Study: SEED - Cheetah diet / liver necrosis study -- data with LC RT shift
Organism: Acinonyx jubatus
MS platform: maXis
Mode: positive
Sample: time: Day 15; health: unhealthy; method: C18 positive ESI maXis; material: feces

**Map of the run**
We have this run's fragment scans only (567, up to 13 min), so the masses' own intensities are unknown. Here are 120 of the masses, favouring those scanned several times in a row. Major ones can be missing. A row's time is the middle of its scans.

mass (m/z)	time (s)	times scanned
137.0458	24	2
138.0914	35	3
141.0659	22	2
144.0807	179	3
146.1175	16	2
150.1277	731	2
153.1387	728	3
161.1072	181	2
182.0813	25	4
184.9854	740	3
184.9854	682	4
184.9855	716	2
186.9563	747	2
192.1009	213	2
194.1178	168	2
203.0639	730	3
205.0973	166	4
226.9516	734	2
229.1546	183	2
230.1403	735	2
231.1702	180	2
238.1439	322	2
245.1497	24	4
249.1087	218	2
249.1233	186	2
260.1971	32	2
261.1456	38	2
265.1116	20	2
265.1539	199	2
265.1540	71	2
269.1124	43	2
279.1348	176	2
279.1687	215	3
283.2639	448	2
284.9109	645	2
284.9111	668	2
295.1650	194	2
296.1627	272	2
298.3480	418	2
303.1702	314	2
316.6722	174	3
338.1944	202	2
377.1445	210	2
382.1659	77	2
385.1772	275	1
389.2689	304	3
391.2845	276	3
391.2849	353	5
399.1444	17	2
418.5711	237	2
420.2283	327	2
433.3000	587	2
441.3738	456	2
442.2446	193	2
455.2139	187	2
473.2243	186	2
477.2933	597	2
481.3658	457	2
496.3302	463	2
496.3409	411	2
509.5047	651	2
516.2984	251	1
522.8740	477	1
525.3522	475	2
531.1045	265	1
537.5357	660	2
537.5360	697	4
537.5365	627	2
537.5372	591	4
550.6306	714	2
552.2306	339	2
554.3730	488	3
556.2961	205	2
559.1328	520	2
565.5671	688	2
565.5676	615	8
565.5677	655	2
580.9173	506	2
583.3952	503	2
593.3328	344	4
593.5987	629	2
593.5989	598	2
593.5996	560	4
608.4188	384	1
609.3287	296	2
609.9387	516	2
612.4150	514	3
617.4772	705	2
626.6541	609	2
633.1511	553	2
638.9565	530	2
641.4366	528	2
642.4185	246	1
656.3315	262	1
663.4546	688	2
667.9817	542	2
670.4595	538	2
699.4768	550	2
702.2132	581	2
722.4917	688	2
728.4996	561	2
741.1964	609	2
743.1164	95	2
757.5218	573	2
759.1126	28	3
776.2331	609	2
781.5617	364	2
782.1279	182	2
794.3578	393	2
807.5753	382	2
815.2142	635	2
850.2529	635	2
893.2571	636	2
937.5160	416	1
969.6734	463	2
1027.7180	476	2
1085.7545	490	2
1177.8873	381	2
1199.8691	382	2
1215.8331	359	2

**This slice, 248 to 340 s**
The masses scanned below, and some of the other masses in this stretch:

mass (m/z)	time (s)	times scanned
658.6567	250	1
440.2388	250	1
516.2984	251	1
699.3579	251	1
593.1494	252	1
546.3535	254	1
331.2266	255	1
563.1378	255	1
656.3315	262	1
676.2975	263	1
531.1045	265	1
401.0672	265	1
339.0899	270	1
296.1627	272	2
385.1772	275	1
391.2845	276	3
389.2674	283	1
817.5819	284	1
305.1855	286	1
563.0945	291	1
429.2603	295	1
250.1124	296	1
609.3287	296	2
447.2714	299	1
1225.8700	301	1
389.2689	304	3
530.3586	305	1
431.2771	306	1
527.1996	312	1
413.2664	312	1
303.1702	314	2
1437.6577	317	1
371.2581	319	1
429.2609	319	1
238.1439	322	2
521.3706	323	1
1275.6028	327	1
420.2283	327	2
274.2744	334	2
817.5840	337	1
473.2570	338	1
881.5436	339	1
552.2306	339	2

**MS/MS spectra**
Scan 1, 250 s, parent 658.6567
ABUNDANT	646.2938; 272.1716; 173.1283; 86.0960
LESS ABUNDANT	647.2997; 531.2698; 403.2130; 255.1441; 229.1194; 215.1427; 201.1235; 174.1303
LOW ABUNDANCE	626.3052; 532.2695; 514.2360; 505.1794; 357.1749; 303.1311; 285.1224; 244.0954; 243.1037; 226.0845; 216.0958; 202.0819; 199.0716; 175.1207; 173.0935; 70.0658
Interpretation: Small ions: 86.0960 C5H12N+, 70.0658 C4H8N+.

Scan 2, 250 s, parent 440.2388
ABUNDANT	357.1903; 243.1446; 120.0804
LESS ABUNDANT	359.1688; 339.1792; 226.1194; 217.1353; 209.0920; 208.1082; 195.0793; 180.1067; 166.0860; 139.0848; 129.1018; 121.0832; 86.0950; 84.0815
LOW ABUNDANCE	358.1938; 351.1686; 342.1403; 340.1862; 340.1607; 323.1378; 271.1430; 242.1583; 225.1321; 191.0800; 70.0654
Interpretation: Small ions: 120.0804 C8H10N+, 84.0815 C5H10N+, 70.0654 C4H8N+. Possible markers: 120.0804 (phenylalanine immonium).

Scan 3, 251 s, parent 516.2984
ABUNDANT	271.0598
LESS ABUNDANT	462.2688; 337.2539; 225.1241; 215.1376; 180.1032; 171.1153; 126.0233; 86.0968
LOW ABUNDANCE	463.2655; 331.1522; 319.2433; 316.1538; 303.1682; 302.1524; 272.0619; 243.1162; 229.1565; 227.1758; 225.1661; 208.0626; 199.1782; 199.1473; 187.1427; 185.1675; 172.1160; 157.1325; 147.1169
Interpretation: Ion formula C26H46NO7S+; adduct and structure open. This scan alone may not settle the call.

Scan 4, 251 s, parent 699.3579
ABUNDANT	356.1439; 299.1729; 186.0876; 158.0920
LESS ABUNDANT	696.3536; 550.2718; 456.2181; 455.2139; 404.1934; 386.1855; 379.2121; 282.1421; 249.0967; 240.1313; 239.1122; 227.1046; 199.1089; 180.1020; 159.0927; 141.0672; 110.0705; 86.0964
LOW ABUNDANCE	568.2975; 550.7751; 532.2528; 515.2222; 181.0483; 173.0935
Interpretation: Formula only (level 4): C38H44F2N8O3, [M+H]+.
Peak assignments:
  m/z 86.0964 C5H12N+
  m/z 110.0705 C5H8N3+
  m/z 141.0672 C3H10FN2O3+
  m/z 158.0920 C6H12N3O2+
  m/z 180.1020 C10H14NO2+
  m/z 186.0876 C7H12N3O3+
  m/z 240.1313 C12H16F2N3+
  m/z 282.1421 C14H18F2N3O+
  m/z 379.2121 C22H27N4O2+
  m/z 386.1855 C24H24N3O2+
  m/z 404.1934 C25H24F2N3+
  m/z 515.2222 C28H28FN6O3+

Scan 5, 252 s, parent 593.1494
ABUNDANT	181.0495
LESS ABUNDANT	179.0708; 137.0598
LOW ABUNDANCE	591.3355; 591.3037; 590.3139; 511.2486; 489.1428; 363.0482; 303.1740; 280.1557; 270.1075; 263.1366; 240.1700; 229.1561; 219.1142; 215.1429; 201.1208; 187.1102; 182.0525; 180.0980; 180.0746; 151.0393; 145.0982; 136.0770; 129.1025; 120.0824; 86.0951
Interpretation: Tentative composition C27H29O15+. Another ion of the same compound would help confirm this.
Peak assignments:
  m/z 137.0598 C8H9O2+
  m/z 179.0708 C10H11O3+
  m/z 181.0495 C9H9O4+

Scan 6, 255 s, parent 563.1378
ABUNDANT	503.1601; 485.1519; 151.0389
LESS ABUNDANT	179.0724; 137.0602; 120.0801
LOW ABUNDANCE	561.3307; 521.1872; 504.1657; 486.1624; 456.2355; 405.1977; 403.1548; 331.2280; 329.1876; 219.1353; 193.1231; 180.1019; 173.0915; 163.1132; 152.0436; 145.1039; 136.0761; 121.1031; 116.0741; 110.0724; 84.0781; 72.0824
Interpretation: Small ions: 137.0602 C8H9O2+, 120.0801 C8H10N+.

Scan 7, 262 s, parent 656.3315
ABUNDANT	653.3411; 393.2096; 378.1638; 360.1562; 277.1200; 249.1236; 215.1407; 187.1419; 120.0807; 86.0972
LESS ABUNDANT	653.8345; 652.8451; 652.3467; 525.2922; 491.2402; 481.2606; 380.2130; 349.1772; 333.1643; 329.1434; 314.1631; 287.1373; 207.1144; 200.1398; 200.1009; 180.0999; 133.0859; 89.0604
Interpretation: Tentative composition C33H46N5O9+. This scan alone may not settle the call.
Peak assignments:
  m/z 86.0972 C5H12N+
  m/z 120.0807 C8H10N+
  m/z 200.1398 C9H18N3O2+
  m/z 215.1407 C13H17N3+•
  m/z 249.1236 C13H17N2O3+
  m/z 277.1200 C17H15N3O+•
  m/z 314.1631 C18H22N2O3+•
  m/z 349.1772 C18H25N2O5+
  m/z 360.1562 C18H22N3O5+
  m/z 378.1638 C15H26N2O9+•
  m/z 380.2130 C14H30N5O7+
  m/z 491.2402 C25H35N2O8+
  m/z 525.2922 C25H41N4O8+

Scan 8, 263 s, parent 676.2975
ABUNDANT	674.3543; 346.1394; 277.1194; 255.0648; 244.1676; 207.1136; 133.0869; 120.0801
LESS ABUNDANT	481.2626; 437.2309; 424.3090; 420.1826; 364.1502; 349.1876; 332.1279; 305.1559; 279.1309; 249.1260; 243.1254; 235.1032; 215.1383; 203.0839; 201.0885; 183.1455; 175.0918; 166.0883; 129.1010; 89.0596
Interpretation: Tentative composition C35H42N5O9+.
Peak assignments:
  m/z 120.0801 C8H10N+
  m/z 207.1136 C11H15N2O2+
  m/z 215.1383 C10H19N2O3+
  m/z 235.1032 C7H15N4O5+
  m/z 243.1254 C15H17NO2+•
  m/z 249.1260 C16H15N3+•
  m/z 255.0648 C15H11O4+
  m/z 277.1194 C14H17N2O4+
  m/z 279.1309 C9H19N4O6+
  m/z 332.1279 C21H18NO3+
  m/z 346.1394 C17H20N3O5+
  m/z 349.1876 C17H25N4O4+
  m/z 364.1502 C17H22N3O6+
  m/z 481.2626 C32H35NO3+•

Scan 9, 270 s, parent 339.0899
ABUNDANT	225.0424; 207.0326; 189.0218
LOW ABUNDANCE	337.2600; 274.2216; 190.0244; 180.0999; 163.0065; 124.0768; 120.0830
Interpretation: Reads as siloxane background ion.

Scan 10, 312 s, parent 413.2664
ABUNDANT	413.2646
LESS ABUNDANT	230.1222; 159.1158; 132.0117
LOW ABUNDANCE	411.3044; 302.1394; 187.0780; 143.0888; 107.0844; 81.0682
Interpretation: Tentative composition C24H38NaO4+. This scan alone may not settle the call.

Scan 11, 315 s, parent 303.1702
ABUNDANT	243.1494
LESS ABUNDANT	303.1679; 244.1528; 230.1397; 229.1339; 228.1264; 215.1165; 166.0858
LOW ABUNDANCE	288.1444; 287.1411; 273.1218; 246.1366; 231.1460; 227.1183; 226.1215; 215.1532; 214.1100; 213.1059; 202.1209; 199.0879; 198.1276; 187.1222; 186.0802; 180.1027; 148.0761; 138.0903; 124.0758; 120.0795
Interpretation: Tentatively CCC1=C(C)C(=O)NC1=Cc1[nH]c(C)c(CCC(=O)O)c1C or a related isomer (C17H22N2O3, [M+H]+). Class: Tetrapyrroles and derivatives.
Peak assignments:
  m/z 124.0758 C7H10NO+
  m/z 148.0761 C9H10NO+
  m/z 166.0858 C9H12NO2+
  m/z 180.1027 C10H14NO2+
  m/z 227.1183 C14H15N2O+ (C3H8O2 lost)
  m/z 228.1264 C14H16N2O+•
  m/z 229.1339 C14H17N2O+ (C3H6O2 lost)
  m/z 243.1494 C15H19N2O+ (C2H4O2 lost)
  m/z 303.1679 precursor
Possible structures for C17H22N2O3 [M+H]+ (probability):
  CCC1=C(C)C(=O)NC1=Cc1[nH]c(C)c(CCC(=O)O)c1C 20%
  CCC1=C(CC)C(=Cc2[nH]cc(CCC(=O)O)c2C)NC1=O 4%
  CCC1=C(C)C(=O)NC1=Cc1cc(C)c(CCCC(=O)O)[nH]1 3%
  something else 73%

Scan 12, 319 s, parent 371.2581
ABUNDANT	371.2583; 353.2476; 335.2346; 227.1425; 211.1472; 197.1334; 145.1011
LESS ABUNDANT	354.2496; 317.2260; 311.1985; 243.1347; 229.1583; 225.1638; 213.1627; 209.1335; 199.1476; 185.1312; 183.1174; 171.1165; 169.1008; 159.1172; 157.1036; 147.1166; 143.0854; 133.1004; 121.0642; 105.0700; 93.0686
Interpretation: Ion C24H35O3+, likely [M+H-2H2O]+ of C24H38O5; structure open. Class: Steroids and steroid derivatives.
Peak assignments:
  m/z 105.0700 C8H9+
  m/z 121.0642 C8H9O+
  m/z 133.1004 C10H13+
  m/z 143.0854 C11H11+
  m/z 145.1011 C11H13+
  m/z 147.1166 C11H15+
  m/z 159.1172 C12H15+
  m/z 169.1008 C13H13+
  m/z 171.1165 C13H15+
  m/z 183.1174 C14H15+
  m/z 197.1334 C15H17+
  m/z 199.1476 C15H19+
  m/z 209.1335 C16H17+
  m/z 211.1472 C16H19+
  m/z 225.1638 C17H21+
  m/z 227.1425 C16H19O+
  m/z 229.1583 C16H21O+
  m/z 317.2260 C24H29+ (3 H2O lost)
  m/z 353.2476 C24H33O2+ (H2O lost)
  m/z 371.2583 precursor
Possible structures for C24H38O5 [M+H-2H2O]+ (probability):
  CC(CCC(=O)O)C1CCC2C3C(=CC(O)C12C)C1(C)CCC(O)CC1CC3O 12%
  CC(CCC(=O)O)C1CCC2C3C(=O)C(O)C4CC(O)CCC4(C)C3CCC12C 10%
  CC(CCC(=O)O)C1CCC2C3C(O)C=C4CC(O)CCC4(C)C3C(O)CC12C 3%
  something else 75%

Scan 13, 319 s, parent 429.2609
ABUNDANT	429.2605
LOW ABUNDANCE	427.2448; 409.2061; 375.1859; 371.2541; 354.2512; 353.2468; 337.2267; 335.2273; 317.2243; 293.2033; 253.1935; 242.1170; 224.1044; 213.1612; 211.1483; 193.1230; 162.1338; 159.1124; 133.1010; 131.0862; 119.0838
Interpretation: Ion formula C24H38NaO5+; adduct and structure open.
Peak assignments:
  m/z 131.0862 C10H11+
  m/z 133.1010 C10H13+
  m/z 193.1230 C12H17O2+
  m/z 211.1483 C16H19+
  m/z 224.1044 C12H16O4+•
  m/z 371.2541 C22H36NaO3+ (C2H2O2 lost)
  m/z 429.2605 precursor

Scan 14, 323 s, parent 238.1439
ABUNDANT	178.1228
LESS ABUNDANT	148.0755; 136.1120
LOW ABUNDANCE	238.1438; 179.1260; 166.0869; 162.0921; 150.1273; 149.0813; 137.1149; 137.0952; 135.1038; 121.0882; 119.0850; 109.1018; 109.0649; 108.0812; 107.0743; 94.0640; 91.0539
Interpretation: Ion C13H20NO3+, likely [M+H]+ of C13H19NO3; structure open.
Peak assignments:
  m/z 109.0649 C7H9O+
  m/z 119.0850 C9H11+
  m/z 136.1120 C9H14N+
  m/z 137.0952 C9H13O+
  m/z 148.0755 C9H10NO+ (C4H10O2 lost)
  m/z 150.1273 C10H16N+ (C3H4O3 lost)
  m/z 178.1228 C11H16NO+ (C2H4O2 lost)
  m/z 238.1438 precursor

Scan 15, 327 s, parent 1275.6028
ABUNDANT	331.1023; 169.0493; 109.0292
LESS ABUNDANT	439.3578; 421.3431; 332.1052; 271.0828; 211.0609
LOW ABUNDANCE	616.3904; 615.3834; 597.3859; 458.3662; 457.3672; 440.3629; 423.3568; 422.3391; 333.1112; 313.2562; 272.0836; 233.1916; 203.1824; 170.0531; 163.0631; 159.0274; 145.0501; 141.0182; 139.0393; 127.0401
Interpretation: [M+H]+ of C61H94O28; probably Soyasaponin Af, CC(=O)OCC1OC(OC2C(O)COC(OC3C(O)C(C)(C)CC4C5=CCC6C7(C)CCC(OC8OC(C(=O)O)C(O)C(O)C8OC8OC(CO)C(O)C(O)C8O)C(C)(CO)C7CCC6(C)C5(C)CCC43C)C2O)C(OC(C)=O)C(OC(C)=O)C1OC(C)=O or a near isomer. Class: Organooxygen compounds.
Peak assignments:
  m/z 109.0292 C6H5O2+
  m/z 139.0393 C7H7O3+
  m/z 169.0493 C8H9O4+
  m/z 211.0609 C10H11O5+
  m/z 331.1023 C14H19O9+
  m/z 439.3578 C30H47O2+
  m/z 457.3672 C30H49O3+

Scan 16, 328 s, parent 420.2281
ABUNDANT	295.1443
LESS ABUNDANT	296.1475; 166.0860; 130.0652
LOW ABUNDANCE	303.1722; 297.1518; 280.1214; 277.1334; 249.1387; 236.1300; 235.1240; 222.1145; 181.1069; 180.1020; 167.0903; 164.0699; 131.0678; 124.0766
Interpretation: Tentative composition C25H30N3O3+.
Peak assignments:
  m/z 130.0652 C9H8N+
  m/z 166.0860 C9H12NO2+
  m/z 180.1020 C10H14NO2+
  m/z 295.1443 C18H19N2O2+

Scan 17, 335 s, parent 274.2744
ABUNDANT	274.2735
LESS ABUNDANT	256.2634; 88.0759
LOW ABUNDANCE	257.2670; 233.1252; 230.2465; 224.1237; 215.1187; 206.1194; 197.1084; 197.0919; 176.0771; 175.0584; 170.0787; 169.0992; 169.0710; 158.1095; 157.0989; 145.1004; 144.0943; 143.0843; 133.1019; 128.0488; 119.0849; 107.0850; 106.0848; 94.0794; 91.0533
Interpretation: Ion formula C16H36NO2+; adduct and structure open.
Peak assignments:
  m/z 88.0759 C4H10NO+
  m/z 107.0850 C8H11+
  m/z 256.2634 C16H34NO+ (H2O lost)
  m/z 274.2735 precursor

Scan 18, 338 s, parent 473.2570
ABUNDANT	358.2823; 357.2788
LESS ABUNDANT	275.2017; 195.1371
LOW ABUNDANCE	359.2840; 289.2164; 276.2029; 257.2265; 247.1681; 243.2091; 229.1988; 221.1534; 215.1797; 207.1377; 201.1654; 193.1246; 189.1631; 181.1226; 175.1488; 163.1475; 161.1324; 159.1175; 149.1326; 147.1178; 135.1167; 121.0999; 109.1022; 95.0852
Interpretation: Ion formula C24H41O7S+; adduct and structure open.

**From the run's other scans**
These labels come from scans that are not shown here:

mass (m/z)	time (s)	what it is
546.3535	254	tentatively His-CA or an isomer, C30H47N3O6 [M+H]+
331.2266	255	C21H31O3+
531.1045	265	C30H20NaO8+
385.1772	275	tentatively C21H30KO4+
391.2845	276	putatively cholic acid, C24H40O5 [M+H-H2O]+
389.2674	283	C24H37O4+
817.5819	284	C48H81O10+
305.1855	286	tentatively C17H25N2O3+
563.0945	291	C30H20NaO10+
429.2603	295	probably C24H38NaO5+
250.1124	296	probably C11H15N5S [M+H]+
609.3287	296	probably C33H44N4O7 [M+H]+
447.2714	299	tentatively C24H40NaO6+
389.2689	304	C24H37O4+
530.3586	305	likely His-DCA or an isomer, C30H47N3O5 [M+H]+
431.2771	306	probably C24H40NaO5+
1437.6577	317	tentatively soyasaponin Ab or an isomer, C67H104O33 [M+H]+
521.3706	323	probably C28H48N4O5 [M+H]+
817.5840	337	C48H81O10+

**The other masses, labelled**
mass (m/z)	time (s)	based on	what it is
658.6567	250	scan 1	no label
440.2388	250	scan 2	no label
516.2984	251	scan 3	probably C26H46NO7S+
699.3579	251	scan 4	probably C38H44F2N8O3 [M+H]+
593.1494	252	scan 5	tentatively C27H29O15+
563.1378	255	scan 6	no label
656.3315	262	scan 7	tentatively C33H46N5O9+
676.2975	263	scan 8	tentatively C35H42N5O9+
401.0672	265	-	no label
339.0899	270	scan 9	probably a siloxane background ion
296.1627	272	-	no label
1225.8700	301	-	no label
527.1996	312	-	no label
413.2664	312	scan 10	tentatively C24H38NaO4+
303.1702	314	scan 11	tentatively CCC1=C(C)C(=O)NC1=Cc1[nH]c(C)c(CCC(=O)O)c1C or an isomer, C17H22N2O3 [M+H]+
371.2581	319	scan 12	probably C24H38O5 [M+H-2H2O]+
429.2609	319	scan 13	C24H38NaO5+
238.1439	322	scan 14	probably C13H19NO3 [M+H]+
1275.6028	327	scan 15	likely Soyasaponin Af or an isomer, C61H94O28 [M+H]+
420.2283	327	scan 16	tentatively C25H30N3O3+
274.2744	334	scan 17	C16H36NO2+
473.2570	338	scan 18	probably C24H41O7S+
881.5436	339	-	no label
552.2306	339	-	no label